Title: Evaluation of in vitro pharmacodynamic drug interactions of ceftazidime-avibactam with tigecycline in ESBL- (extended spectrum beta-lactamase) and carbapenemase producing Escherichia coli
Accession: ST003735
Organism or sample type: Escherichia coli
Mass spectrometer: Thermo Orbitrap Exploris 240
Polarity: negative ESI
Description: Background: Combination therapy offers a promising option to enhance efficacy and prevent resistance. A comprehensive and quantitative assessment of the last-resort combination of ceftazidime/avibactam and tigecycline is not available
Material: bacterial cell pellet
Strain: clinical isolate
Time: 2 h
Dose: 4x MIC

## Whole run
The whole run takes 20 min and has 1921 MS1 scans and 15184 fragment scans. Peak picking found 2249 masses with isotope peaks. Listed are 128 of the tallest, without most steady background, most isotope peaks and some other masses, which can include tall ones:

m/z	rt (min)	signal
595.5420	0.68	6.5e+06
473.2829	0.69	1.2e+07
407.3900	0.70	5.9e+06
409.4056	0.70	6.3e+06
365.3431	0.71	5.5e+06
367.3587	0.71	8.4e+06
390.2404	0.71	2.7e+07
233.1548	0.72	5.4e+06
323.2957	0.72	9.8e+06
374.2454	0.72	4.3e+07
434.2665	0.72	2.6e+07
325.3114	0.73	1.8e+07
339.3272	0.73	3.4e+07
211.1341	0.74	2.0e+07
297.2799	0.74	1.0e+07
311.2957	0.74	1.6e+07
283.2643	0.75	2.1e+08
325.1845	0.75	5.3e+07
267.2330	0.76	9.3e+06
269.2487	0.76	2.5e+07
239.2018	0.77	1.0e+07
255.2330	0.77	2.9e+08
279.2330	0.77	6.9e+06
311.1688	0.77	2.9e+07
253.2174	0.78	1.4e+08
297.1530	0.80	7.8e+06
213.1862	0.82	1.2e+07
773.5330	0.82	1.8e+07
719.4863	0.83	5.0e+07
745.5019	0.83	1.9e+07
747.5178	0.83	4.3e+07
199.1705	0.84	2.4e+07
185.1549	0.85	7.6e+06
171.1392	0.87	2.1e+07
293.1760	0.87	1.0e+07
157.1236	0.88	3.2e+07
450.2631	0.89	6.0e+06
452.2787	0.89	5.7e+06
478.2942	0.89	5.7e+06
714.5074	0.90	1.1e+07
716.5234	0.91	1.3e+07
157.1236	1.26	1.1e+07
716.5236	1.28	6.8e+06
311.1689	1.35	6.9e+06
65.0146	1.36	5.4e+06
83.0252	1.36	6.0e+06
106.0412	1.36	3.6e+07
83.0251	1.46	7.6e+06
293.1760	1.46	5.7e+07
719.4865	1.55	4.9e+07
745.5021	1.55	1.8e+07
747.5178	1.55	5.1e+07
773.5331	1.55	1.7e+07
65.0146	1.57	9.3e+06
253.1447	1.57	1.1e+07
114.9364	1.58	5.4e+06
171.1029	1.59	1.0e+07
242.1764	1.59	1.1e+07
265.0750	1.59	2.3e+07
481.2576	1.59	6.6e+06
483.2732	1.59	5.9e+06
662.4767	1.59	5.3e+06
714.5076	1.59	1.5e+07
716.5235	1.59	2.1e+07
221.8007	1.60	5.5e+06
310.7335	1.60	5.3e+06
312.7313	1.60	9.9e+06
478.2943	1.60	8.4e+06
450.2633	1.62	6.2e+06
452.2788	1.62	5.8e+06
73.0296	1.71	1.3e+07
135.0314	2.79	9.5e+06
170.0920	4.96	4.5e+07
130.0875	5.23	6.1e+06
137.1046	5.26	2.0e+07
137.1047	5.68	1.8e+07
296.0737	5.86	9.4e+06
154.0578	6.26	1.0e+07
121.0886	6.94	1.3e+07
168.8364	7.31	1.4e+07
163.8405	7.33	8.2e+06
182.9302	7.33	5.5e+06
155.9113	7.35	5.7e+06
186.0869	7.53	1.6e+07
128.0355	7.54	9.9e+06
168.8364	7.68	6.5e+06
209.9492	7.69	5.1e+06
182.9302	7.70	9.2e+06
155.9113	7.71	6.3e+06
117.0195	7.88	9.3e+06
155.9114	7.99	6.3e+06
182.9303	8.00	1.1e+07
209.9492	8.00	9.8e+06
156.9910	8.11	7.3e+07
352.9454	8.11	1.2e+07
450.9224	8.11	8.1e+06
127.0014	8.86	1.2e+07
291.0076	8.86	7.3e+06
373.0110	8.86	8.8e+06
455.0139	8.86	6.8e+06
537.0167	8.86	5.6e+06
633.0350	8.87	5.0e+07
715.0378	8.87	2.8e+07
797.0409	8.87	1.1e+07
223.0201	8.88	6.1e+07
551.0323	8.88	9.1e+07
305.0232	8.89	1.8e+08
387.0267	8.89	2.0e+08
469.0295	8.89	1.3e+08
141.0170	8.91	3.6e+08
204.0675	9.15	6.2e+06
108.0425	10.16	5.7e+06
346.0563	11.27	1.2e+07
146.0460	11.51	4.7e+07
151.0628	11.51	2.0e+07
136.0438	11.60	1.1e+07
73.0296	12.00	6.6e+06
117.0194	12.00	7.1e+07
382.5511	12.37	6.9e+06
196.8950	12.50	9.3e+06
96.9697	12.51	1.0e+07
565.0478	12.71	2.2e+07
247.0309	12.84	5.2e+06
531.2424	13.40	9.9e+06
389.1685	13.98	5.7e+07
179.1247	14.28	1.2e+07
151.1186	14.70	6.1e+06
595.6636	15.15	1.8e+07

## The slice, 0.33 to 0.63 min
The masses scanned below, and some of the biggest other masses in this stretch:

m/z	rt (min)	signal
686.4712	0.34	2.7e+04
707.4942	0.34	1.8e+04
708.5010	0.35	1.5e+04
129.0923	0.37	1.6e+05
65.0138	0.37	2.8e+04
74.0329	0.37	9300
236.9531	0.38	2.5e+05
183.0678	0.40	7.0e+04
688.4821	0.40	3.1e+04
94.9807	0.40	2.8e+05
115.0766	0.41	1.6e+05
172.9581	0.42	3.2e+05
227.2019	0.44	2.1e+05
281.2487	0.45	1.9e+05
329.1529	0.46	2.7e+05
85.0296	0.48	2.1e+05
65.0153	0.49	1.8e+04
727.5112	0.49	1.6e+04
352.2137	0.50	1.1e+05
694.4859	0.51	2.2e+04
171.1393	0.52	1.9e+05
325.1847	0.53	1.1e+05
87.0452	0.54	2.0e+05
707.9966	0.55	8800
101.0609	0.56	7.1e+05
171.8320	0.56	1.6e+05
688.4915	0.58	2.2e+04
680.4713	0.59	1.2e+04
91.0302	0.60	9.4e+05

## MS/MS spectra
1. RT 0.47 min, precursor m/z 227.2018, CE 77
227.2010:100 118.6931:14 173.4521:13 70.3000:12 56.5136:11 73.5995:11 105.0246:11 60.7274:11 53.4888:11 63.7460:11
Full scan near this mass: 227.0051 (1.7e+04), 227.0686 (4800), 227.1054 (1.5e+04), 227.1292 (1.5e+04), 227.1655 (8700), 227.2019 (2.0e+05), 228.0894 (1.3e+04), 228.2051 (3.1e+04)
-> Tentative composition C14H27O2-. A better scan would help confirm this. Much of the strong signal is not assigned to this ion.

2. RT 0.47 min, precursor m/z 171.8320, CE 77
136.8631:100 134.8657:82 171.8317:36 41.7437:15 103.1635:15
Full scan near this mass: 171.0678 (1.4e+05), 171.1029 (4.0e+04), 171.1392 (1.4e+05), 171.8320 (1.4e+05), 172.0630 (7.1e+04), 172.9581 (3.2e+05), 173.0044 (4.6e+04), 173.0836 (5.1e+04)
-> Reads as inorganic or metal-containing ion. A better scan would help confirm this. Confidence 0.78.

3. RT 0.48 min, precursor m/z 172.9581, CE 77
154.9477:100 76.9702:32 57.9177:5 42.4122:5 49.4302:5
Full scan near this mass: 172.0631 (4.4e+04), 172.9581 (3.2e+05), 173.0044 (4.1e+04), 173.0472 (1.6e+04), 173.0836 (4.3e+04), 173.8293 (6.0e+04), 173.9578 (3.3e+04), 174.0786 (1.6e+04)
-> Tentative composition C2H5O5S2-. A better scan would help confirm this. Confidence 0.70.
Fragment ions: 76.9702 CHO2S- (CH4O3S lost); 154.9477 C2H3O4S2- (H2O lost)

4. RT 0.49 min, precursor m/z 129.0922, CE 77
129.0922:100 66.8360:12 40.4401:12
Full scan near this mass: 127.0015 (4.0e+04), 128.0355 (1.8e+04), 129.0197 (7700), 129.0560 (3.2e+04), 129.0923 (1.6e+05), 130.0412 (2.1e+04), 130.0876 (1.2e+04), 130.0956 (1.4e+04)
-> The ion is C7H13O2-. A better scan would help confirm this.

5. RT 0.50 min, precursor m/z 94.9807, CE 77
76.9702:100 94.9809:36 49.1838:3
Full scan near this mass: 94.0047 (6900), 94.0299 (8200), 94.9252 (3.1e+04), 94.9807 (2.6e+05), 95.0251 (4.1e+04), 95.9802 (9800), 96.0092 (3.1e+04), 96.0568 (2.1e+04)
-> The ion is CH3O3S-. A better scan would help confirm this. Confidence 0.90.
Structure candidates for CH4O3S [M-H]-, most likely first: Methanesulfonic acid, CS(=O)(=O)O: 0.22; C=S(=O)(O)O: 0.03; not listed: 0.75
Fragment ions: 76.9702 CHO2S- (H2O lost); 94.9809 CH3O3S- precursor

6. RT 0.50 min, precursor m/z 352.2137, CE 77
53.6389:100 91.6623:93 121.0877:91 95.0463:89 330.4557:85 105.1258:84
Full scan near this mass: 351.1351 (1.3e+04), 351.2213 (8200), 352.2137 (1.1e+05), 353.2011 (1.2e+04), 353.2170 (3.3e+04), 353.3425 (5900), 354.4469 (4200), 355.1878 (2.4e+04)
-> Tentative composition C19H30NO5-. Much of the strong signal is not assigned to this ion.

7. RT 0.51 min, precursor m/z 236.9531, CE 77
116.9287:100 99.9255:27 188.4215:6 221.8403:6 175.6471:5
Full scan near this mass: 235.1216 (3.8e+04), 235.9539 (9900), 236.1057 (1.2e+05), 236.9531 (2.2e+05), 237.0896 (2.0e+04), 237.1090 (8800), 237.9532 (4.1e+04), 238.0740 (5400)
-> Reads as inorganic or metal-containing ion. A better scan would help confirm this. Confidence 0.78.

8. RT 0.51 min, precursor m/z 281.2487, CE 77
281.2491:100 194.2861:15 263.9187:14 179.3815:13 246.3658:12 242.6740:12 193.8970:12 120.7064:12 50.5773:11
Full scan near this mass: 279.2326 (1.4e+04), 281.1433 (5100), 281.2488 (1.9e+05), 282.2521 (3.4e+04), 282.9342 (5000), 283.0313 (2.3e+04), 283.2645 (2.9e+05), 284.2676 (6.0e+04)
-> The ion is C18H33O2-. A better scan would help confirm this. Much of the strong signal is not assigned to this ion.

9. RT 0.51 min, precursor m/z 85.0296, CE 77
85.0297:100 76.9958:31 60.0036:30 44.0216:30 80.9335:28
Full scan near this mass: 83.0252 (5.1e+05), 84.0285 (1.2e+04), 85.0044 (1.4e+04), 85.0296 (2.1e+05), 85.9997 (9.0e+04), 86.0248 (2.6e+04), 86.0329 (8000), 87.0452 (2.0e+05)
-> The ion is C4H5O2-. Much of the strong signal is not assigned to this ion.

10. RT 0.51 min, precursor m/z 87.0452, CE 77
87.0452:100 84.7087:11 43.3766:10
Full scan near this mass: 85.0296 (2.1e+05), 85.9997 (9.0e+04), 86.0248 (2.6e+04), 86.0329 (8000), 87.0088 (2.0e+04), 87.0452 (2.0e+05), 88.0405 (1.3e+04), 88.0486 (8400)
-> Tentative composition C4H7O2-. A better scan would help confirm this.

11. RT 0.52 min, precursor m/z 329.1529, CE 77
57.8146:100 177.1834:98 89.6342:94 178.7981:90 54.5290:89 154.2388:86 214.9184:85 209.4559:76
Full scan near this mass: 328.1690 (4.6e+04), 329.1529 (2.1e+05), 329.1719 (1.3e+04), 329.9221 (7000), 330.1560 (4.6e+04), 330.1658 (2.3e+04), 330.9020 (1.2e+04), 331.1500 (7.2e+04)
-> Tentative composition C17H26ClO4-. A better scan would help confirm this. Much of the strong signal is not assigned to this ion.

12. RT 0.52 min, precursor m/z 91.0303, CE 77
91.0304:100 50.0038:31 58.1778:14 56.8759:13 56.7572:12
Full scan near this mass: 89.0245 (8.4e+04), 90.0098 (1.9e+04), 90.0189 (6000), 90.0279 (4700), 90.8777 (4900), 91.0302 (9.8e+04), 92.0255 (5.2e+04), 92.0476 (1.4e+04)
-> The ion is C5H3N2-. A better scan would help confirm this.

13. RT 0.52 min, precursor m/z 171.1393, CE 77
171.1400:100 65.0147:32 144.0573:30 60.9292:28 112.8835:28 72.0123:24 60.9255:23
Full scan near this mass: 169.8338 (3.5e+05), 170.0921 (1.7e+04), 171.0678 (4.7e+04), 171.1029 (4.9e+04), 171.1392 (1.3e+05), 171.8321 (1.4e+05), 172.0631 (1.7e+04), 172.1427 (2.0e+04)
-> Tentative composition C10H19O2-.

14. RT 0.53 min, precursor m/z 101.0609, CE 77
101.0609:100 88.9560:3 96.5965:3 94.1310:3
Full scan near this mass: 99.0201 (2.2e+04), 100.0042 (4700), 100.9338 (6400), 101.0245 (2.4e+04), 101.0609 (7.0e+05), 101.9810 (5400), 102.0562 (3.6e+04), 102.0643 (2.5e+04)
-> The ion is C5H9O2-. A better scan would help confirm this.

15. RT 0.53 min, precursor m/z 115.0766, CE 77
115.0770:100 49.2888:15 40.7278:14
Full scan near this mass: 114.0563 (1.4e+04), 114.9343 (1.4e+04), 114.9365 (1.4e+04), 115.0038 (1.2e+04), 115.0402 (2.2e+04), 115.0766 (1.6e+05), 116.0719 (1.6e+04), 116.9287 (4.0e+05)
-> The ion is C6H11O2-. A better scan would help confirm this.

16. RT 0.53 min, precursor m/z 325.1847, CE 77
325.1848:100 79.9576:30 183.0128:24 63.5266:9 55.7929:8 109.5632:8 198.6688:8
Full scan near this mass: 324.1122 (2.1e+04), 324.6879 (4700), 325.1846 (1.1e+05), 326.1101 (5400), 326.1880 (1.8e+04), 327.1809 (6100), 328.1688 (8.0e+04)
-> Likely formula C18H30O3S ([M-H]-, ion C18H29O3S-). A better scan would help confirm this. Confidence 0.90.
Structure candidates for C18H30O3S [M-H]-, most likely first: Dodecylbenzenesulfonic acid, CCCCCCCCCCCCc1ccc(S(=O)(=O)O)cc1: 0.37; 2-dodecylbenzenesulfonic acid, CCCCCCCCCCCCc1ccccc1S(=O)(=O)O: 0.15; 4-dodecan-3-ylbenzenesulfonic acid, CCCCCCCCCC(CC)c1ccc(S(=O)(=O)O)cc1: 0.08; not listed: 0.40
Fragment ions: 183.0128 C8H7O3S-; 325.1848 C18H29O3S- precursor

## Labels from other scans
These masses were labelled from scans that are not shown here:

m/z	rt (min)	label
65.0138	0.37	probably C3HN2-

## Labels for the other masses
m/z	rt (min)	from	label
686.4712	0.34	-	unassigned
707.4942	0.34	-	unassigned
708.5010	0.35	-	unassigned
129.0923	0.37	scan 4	probably C7H13O2-
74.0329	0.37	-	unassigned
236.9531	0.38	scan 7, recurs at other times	probably an inorganic or metal-containing ion (perhaps background, or a peak's tail)
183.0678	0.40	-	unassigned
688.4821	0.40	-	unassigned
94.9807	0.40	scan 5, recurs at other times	probably CH3O3S- (perhaps background, or a peak's tail)
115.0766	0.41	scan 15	probably C6H11O2-
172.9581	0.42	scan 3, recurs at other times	tentatively C2H5O5S2- (perhaps background, or a peak's tail)
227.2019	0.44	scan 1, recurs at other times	tentatively C14H27O2- (the spectrum may be mixed) (perhaps background, or a peak's tail)
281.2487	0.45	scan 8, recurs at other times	probably C18H33O2- (the spectrum may be mixed) (perhaps background, or a peak's tail)
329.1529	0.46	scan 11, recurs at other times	tentatively C17H26ClO4- (the spectrum may be mixed) (perhaps background, or a peak's tail)
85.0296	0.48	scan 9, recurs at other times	probably C4H5O2- (the spectrum may be mixed) (perhaps background, or a peak's tail)
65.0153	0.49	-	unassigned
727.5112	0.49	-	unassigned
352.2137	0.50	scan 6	tentatively C19H30NO5- (the spectrum may be mixed)
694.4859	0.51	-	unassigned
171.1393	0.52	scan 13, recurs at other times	tentatively C10H19O2- (perhaps background, or a peak's tail)
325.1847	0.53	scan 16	probably C18H30O3S [M-H]-
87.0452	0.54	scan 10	tentatively C4H7O2-
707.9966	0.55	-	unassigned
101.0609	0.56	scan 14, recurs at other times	probably C5H9O2- (perhaps background, or a peak's tail)
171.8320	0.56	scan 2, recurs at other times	probably an inorganic or metal-containing ion (perhaps background, or a peak's tail)
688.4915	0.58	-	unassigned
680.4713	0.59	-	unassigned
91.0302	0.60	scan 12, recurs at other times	probably C5H3N2- (perhaps background, or a peak's tail)